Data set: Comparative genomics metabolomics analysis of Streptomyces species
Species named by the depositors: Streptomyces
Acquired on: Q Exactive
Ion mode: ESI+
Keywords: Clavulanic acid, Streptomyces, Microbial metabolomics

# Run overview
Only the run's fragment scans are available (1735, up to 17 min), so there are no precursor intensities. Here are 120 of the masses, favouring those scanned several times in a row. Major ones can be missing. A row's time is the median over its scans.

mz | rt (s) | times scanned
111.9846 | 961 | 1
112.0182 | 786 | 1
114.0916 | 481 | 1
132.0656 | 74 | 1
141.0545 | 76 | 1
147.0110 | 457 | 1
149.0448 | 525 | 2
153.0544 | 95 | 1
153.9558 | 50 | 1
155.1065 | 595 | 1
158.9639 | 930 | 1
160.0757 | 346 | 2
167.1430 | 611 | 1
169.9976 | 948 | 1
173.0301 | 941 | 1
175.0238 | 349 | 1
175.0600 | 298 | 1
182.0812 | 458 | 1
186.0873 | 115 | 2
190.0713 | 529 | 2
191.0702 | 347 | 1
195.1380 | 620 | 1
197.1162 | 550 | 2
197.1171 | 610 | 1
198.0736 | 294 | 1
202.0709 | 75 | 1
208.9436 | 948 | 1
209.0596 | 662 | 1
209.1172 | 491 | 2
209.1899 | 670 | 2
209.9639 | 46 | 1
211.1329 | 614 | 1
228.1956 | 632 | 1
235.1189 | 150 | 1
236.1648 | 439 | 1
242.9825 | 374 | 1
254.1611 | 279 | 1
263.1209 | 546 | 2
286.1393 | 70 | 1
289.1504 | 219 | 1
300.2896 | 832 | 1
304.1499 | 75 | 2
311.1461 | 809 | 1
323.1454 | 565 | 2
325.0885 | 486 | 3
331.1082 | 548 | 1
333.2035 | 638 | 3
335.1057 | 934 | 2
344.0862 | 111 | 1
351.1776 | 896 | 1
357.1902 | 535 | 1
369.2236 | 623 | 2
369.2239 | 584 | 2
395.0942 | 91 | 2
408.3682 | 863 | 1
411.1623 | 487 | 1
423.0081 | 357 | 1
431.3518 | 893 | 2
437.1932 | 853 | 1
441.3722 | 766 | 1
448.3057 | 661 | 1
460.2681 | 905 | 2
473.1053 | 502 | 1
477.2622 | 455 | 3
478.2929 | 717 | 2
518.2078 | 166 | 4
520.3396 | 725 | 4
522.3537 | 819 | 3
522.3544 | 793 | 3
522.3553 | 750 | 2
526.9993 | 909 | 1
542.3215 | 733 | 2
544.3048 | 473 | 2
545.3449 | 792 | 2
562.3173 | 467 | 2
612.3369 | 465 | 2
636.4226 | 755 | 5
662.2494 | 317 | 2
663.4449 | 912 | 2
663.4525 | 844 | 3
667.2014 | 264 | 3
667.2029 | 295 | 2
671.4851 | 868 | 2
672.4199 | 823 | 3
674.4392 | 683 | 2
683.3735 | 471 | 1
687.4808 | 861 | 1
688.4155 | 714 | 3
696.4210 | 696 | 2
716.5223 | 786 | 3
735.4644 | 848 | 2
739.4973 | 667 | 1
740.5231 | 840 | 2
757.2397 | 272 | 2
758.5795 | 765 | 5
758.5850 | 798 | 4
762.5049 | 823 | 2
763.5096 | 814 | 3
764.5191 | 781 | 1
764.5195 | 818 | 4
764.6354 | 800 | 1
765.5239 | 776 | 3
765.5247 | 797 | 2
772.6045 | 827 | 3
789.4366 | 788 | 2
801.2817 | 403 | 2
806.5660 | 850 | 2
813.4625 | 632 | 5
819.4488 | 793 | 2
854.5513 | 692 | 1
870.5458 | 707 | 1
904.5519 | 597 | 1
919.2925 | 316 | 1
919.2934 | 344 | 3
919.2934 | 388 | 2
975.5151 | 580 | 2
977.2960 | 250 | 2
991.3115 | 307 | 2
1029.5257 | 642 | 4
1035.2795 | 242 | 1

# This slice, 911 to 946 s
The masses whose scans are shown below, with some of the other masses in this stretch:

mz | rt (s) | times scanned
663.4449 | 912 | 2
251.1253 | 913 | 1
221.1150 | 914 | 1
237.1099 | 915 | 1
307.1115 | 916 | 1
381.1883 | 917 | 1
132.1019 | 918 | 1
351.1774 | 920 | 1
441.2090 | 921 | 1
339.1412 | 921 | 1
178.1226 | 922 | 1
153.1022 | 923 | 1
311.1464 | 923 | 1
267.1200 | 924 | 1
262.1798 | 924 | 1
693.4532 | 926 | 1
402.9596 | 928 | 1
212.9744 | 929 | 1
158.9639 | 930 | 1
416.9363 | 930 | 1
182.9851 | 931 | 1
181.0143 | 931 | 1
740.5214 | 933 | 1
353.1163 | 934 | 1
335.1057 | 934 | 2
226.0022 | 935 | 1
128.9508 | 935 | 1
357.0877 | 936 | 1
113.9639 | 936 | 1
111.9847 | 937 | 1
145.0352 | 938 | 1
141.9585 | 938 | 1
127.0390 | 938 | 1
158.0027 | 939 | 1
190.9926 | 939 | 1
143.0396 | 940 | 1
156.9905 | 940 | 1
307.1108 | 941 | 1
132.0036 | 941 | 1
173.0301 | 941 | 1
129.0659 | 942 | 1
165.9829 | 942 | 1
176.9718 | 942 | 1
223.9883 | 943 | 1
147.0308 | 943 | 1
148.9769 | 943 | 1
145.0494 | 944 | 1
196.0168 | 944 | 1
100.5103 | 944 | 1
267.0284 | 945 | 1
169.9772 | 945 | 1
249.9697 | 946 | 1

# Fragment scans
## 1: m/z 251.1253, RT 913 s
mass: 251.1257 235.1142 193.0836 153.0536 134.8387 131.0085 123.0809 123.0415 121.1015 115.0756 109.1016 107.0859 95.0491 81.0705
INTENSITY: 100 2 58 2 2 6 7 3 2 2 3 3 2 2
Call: Likely formula C12H20O4 ([M+Na]+, ion C12H20NaO4+). (p = 0.71)

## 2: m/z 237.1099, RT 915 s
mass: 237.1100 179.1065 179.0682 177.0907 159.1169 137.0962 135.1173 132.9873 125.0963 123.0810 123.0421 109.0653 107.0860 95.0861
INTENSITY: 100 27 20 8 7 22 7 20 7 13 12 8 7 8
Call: Precursor loses C2H4O2 to 177.0907. Likely formula C11H18O4 ([M+Na]+, ion C11H18NaO4+). This scan alone may not settle the call. (p = 0.75)

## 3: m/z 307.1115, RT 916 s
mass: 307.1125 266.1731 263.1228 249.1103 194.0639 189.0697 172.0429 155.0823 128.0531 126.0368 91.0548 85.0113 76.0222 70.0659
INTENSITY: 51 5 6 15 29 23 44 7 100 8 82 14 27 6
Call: Likely formula C15H18N2O3S ([M+H]+, ion C15H19N2O3S+). (p = 0.76).
Candidates for C15H18N2O3S [M+H]+, with the chance of each: CC1=C(C(=O)O)NC(CNC(=O)Cc2ccccc2)SC1 (in silico) (8%); CC1(C)SC(CNC(=O)Cc2ccccc2)N=C1C(=O)O (in silico) (3%); other (89%)

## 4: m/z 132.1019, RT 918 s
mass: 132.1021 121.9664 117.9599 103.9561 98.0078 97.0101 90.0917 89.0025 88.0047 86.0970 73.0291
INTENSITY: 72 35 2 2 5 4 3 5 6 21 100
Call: Precursor loses CH2O2 to 86.0970, C3H9N to 73.0291. Likely formula C6H13NO2 ([M+H]+, ion C6H14NO2+). (p = 0.92). Class: Carboxylic acids and derivatives. This scan alone may not settle the call.
Candidates for C6H13NO2 [M+H]+, with the chance of each: Leucine, CC(C)CC(N)C(=O)O (19%); other (81%)

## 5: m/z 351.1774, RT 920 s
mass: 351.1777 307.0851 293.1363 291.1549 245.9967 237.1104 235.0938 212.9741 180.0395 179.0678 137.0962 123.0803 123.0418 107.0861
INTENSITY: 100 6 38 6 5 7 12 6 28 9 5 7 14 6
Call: Tentative composition C17H28NaO6+. (p = 0.74)

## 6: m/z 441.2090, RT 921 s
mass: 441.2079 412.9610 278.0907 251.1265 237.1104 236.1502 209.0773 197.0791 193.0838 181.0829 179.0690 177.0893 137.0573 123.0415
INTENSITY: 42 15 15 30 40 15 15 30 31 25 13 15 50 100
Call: Tentative composition C20H34NaO9+. (p = 0.65)

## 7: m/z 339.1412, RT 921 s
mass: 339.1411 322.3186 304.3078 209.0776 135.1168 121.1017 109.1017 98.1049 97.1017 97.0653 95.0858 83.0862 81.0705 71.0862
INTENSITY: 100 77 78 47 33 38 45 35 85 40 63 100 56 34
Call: Likely formula C15H24O7 ([M+Na]+, ion C15H24NaO7+). (p = 0.87)

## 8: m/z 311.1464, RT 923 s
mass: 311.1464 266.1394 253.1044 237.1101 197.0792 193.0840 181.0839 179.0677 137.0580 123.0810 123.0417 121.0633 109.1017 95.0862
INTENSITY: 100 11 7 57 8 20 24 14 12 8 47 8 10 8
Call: Likely formula C14H24O6 ([M+Na]+, ion C14H24NaO6+). (p = 0.83)

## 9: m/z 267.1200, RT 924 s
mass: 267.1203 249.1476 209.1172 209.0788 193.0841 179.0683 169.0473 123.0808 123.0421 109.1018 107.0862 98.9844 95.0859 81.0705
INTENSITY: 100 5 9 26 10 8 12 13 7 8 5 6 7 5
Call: Likely formula C12H20O5 ([M+Na]+, ion C12H20NaO5+). (p = 0.81)

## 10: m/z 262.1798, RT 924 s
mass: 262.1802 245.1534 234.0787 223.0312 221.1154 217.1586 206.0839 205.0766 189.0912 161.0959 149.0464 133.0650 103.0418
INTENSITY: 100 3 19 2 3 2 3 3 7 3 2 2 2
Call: Precursor loses NH3 to 245.1534. Tentative composition C16H24NO2+. This spectrum alone may not be enough to confirm it.

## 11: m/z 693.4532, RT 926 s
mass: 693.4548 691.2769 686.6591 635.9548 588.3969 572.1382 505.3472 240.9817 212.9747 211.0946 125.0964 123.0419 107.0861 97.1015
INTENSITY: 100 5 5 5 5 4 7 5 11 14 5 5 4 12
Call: Tentative composition C37H66NaO10+. Another ion of the same compound would help confirm this.

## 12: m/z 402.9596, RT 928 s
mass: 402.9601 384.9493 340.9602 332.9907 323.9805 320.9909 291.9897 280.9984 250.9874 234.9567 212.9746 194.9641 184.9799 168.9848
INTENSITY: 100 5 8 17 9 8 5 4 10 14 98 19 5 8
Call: Reads as inorganic or metal-containing ion. (p = 0.80)

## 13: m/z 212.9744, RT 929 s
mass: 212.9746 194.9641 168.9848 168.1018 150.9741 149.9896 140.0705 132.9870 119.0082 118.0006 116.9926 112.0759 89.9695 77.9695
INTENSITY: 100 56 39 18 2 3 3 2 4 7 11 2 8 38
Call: Reads as inorganic or metal-containing ion. This scan alone may not settle the call. (p = 0.78)

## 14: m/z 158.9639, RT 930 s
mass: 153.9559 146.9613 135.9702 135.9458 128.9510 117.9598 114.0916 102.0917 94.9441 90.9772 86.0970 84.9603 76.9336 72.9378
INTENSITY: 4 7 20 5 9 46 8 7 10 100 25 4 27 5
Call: Reads as salt cluster ion. (p = 0.80)

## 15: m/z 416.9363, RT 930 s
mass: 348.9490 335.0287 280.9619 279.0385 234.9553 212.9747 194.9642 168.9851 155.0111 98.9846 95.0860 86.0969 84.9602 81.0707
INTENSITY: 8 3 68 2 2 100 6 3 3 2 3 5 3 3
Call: Reads as inorganic or metal-containing ion. (p = 0.65)

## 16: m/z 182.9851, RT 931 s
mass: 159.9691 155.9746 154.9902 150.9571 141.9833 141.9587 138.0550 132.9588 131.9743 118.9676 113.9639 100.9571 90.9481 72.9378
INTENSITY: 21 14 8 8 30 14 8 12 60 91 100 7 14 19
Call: Reads as inorganic or metal-containing ion. (p = 0.80)

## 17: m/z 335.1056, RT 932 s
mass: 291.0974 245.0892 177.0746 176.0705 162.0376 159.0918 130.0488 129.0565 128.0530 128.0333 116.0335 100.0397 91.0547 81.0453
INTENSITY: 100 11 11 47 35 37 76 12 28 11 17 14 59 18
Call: The ion is C16H19N2O4S+. (p = 1.00)

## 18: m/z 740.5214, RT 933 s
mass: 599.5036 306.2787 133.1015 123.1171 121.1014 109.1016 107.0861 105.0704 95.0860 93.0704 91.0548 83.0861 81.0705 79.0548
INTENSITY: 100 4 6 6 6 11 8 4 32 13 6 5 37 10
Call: Level 3: PE 36:4 | C41H74NO8P | [M+H]+.

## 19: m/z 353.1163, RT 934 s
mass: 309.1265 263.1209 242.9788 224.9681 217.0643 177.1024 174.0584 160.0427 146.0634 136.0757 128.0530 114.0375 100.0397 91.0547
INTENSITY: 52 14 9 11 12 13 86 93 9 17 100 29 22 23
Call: Tentatively Benzylpenicilloic acid, CC1(C)SC(C(NC(=O)Cc2ccccc2)C(=O)O)NC1C(=O)O or a related isomer (C16H20N2O5S, [M+H]+). (p = 0.52). Class: Carboxylic acids and derivatives.
Candidates for C16H20N2O5S [M+H]+, with the chance of each: Benzylpenicilloic acid, CC1(C)SC(C(NC(=O)Cc2ccccc2)C(=O)O)NC1C(=O)O (41%); CC1(C)C(C(=O)O)N2C(=O)C(NC(=O)Cc3ccccc3)C2[SH]1O (7%); other (52%)

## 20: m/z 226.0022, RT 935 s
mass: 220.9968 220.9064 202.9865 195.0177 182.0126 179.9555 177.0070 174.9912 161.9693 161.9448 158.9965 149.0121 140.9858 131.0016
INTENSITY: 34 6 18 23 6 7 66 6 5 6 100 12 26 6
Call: Reads as metal adduct ion. (p = 0.77)

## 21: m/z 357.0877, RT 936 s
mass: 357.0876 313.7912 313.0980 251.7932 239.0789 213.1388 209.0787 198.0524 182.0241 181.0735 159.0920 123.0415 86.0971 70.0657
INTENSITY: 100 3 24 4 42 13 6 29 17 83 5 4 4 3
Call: Precursor loses CO2 to 313.0980. Tentatively Penicillin G, CC1(C)SC2C(NC(=O)Cc3ccccc3)C(=O)N2C1C(=O)O or a related isomer (C16H18N2O4S, [M+Na]+). (p = 0.68)

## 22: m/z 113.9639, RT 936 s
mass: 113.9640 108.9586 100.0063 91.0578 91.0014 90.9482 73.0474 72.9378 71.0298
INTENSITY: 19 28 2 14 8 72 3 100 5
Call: Probably not a sample metabolite as such: iron adduct ion, FeC2H4NO+. (p = 0.97)

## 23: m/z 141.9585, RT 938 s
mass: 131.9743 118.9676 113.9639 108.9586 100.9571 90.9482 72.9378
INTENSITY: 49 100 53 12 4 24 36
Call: Probably not a sample metabolite as such: chromium adduct ion, CrC2H4NO3+. (p = 0.67)

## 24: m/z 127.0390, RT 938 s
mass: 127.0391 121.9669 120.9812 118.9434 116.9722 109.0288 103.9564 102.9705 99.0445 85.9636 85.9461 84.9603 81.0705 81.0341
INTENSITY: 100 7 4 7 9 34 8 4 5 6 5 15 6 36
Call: Precursor loses H2O to 109.0288, CO to 99.0445, CH2O2 to 81.0341. The ion is C6H7O3+. This scan alone may not settle the call. (p = 0.92)

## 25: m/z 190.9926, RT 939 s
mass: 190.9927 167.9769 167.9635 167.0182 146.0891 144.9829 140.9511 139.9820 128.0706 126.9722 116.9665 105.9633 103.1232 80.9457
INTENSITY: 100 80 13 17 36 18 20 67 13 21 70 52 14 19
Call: Reads as inorganic or metal-containing ion. (p = 0.65)

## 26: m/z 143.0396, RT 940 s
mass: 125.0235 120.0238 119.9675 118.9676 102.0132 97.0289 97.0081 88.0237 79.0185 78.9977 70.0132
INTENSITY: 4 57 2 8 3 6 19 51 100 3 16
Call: Unassigned.

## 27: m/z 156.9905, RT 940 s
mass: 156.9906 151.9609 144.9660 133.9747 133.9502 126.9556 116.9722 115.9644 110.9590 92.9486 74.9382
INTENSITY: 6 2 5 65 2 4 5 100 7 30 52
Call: Reads as inorganic or metal-containing ion. (p = 0.80)

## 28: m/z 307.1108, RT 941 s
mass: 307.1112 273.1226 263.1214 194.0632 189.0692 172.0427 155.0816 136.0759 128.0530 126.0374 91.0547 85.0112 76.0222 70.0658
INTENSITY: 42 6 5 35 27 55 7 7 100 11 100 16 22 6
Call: Likely formula C15H18N2O3S ([M+H]+, ion C15H19N2O3S+). (p = 0.76).
Candidates for C15H18N2O3S [M+H]+, with the chance of each: CC1=C(C(=O)O)NC(CNC(=O)Cc2ccccc2)SC1 (in silico) (8%); CC1(C)SC(CNC(=O)Cc2ccccc2)N=C1C(=O)O (in silico) (3%); other (89%)

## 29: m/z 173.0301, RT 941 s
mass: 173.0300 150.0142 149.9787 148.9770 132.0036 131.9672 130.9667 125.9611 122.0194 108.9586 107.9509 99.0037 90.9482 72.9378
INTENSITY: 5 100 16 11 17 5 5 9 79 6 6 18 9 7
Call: Reads as inorganic or metal-containing ion. This scan alone may not settle the call. (p = 0.78)

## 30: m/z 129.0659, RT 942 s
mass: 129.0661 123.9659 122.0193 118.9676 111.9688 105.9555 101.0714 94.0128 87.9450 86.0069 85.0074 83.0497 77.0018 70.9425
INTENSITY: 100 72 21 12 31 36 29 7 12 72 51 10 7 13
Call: Precursor loses CO to 101.0714. Tentative composition C5H9N2O2+. This spectrum alone may not be enough to confirm it. Some main peaks are unassigned, so the spectrum may be mixed.

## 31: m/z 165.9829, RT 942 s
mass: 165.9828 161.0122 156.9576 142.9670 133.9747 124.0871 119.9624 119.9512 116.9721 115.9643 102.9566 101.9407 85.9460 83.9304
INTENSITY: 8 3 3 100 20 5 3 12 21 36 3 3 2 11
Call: Reads as inorganic or metal-containing ion. (p = 0.80)

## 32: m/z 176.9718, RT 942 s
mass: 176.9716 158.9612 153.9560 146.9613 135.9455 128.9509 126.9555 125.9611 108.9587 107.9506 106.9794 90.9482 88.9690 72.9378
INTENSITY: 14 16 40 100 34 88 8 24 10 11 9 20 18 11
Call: Reads as inorganic or metal-containing ion. (p = 0.80)

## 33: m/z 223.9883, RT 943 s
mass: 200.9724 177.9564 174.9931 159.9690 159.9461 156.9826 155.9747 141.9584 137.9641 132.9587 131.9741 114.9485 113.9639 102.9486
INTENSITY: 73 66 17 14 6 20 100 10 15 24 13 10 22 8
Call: Reads as inorganic or metal-containing ion. (p = 0.80)

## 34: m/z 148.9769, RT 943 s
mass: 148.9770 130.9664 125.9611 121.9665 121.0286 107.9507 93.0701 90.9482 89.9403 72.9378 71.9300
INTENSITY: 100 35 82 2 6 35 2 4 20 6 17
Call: Reads as inorganic or metal-containing ion. (p = 0.80)

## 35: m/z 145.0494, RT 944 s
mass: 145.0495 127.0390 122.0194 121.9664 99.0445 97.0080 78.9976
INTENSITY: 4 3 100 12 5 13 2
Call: The ion is C6H9O4+. Some main peaks are unassigned, so the spectrum may be mixed.

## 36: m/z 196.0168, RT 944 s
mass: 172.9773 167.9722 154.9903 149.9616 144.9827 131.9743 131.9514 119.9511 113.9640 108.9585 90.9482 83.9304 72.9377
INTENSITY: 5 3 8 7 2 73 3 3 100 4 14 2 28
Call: Reads as inorganic or metal-containing ion. (p = 0.80)

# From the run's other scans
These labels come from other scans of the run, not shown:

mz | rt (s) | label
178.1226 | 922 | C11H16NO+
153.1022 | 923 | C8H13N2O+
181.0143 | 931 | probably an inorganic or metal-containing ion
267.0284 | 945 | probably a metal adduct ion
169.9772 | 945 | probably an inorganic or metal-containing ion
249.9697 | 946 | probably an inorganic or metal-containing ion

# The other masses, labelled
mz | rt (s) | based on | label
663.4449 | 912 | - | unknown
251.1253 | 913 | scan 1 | probably C12H20O4 [M+Na]+
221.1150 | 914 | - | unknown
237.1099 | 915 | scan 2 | probably C11H18O4 [M+Na]+
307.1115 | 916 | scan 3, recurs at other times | probably C15H18N2O3S [M+H]+ (perhaps background, or a peak's tail)
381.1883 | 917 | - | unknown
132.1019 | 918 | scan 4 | probably C6H13NO2 [M+H]+
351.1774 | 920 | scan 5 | tentatively C17H28NaO6+
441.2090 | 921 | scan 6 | tentatively C20H34NaO9+
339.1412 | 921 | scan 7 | probably C15H24O7 [M+Na]+
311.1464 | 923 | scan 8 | probably C14H24O6 [M+Na]+
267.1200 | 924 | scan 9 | probably C12H20O5 [M+Na]+
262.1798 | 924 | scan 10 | tentatively C16H24NO2+
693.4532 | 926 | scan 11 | tentatively C37H66NaO10+
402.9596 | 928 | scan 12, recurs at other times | probably an inorganic or metal-containing ion (perhaps background, or a peak's tail)
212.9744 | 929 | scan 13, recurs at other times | probably an inorganic or metal-containing ion (perhaps background, or a peak's tail)
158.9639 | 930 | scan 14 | probably a salt cluster ion
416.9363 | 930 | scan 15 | probably an inorganic or metal-containing ion
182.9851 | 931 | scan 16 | probably an inorganic or metal-containing ion
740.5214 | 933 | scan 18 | PE 36:4, C41H74NO8P [M+H]+
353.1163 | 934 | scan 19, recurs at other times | tentatively Benzylpenicilloic acid or an isomer, C16H20N2O5S [M+H]+ (perhaps background, or a peak's tail)
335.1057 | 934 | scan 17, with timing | probably [M+H]+ of the molecule that gives 357.0877 (tentatively Penicillin G or an isomer)
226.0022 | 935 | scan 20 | probably a metal adduct ion
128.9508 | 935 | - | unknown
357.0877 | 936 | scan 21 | tentatively Penicillin G or an isomer, C16H18N2O4S [M+Na]+
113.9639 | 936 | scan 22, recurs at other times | probably an iron adduct ion (perhaps background, or a peak's tail)
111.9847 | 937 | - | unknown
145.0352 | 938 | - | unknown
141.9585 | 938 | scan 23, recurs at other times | probably a chromium adduct ion (perhaps background, or a peak's tail)
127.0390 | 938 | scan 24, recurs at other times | probably C6H7O3+ (perhaps background, or a peak's tail)
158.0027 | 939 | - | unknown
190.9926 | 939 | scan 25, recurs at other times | probably an inorganic or metal-containing ion (perhaps background, or a peak's tail)
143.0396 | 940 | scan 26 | unknown
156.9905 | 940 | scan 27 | probably an inorganic or metal-containing ion
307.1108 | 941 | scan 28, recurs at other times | probably C15H18N2O3S [M+H]+ (perhaps background, or a peak's tail)
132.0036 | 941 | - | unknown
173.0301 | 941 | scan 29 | probably an inorganic or metal-containing ion
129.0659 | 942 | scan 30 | tentatively C5H9N2O2+ (the spectrum may be mixed)
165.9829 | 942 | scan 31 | probably an inorganic or metal-containing ion
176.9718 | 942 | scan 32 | probably an inorganic or metal-containing ion
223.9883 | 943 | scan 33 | probably an inorganic or metal-containing ion
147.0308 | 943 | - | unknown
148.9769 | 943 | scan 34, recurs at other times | probably an inorganic or metal-containing ion (perhaps background, or a peak's tail)
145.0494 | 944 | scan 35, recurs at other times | probably C6H9O4+ (the spectrum may be mixed) (perhaps background, or a peak's tail)
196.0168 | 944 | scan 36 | probably an inorganic or metal-containing ion
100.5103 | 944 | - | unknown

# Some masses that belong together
- At 936 s, 2 masses probably come from one molecule, tentatively Penicillin G or an isomer (C16H18N2O4S): 357.0877 [M+Na]+ and 335.1057 [M+H]+.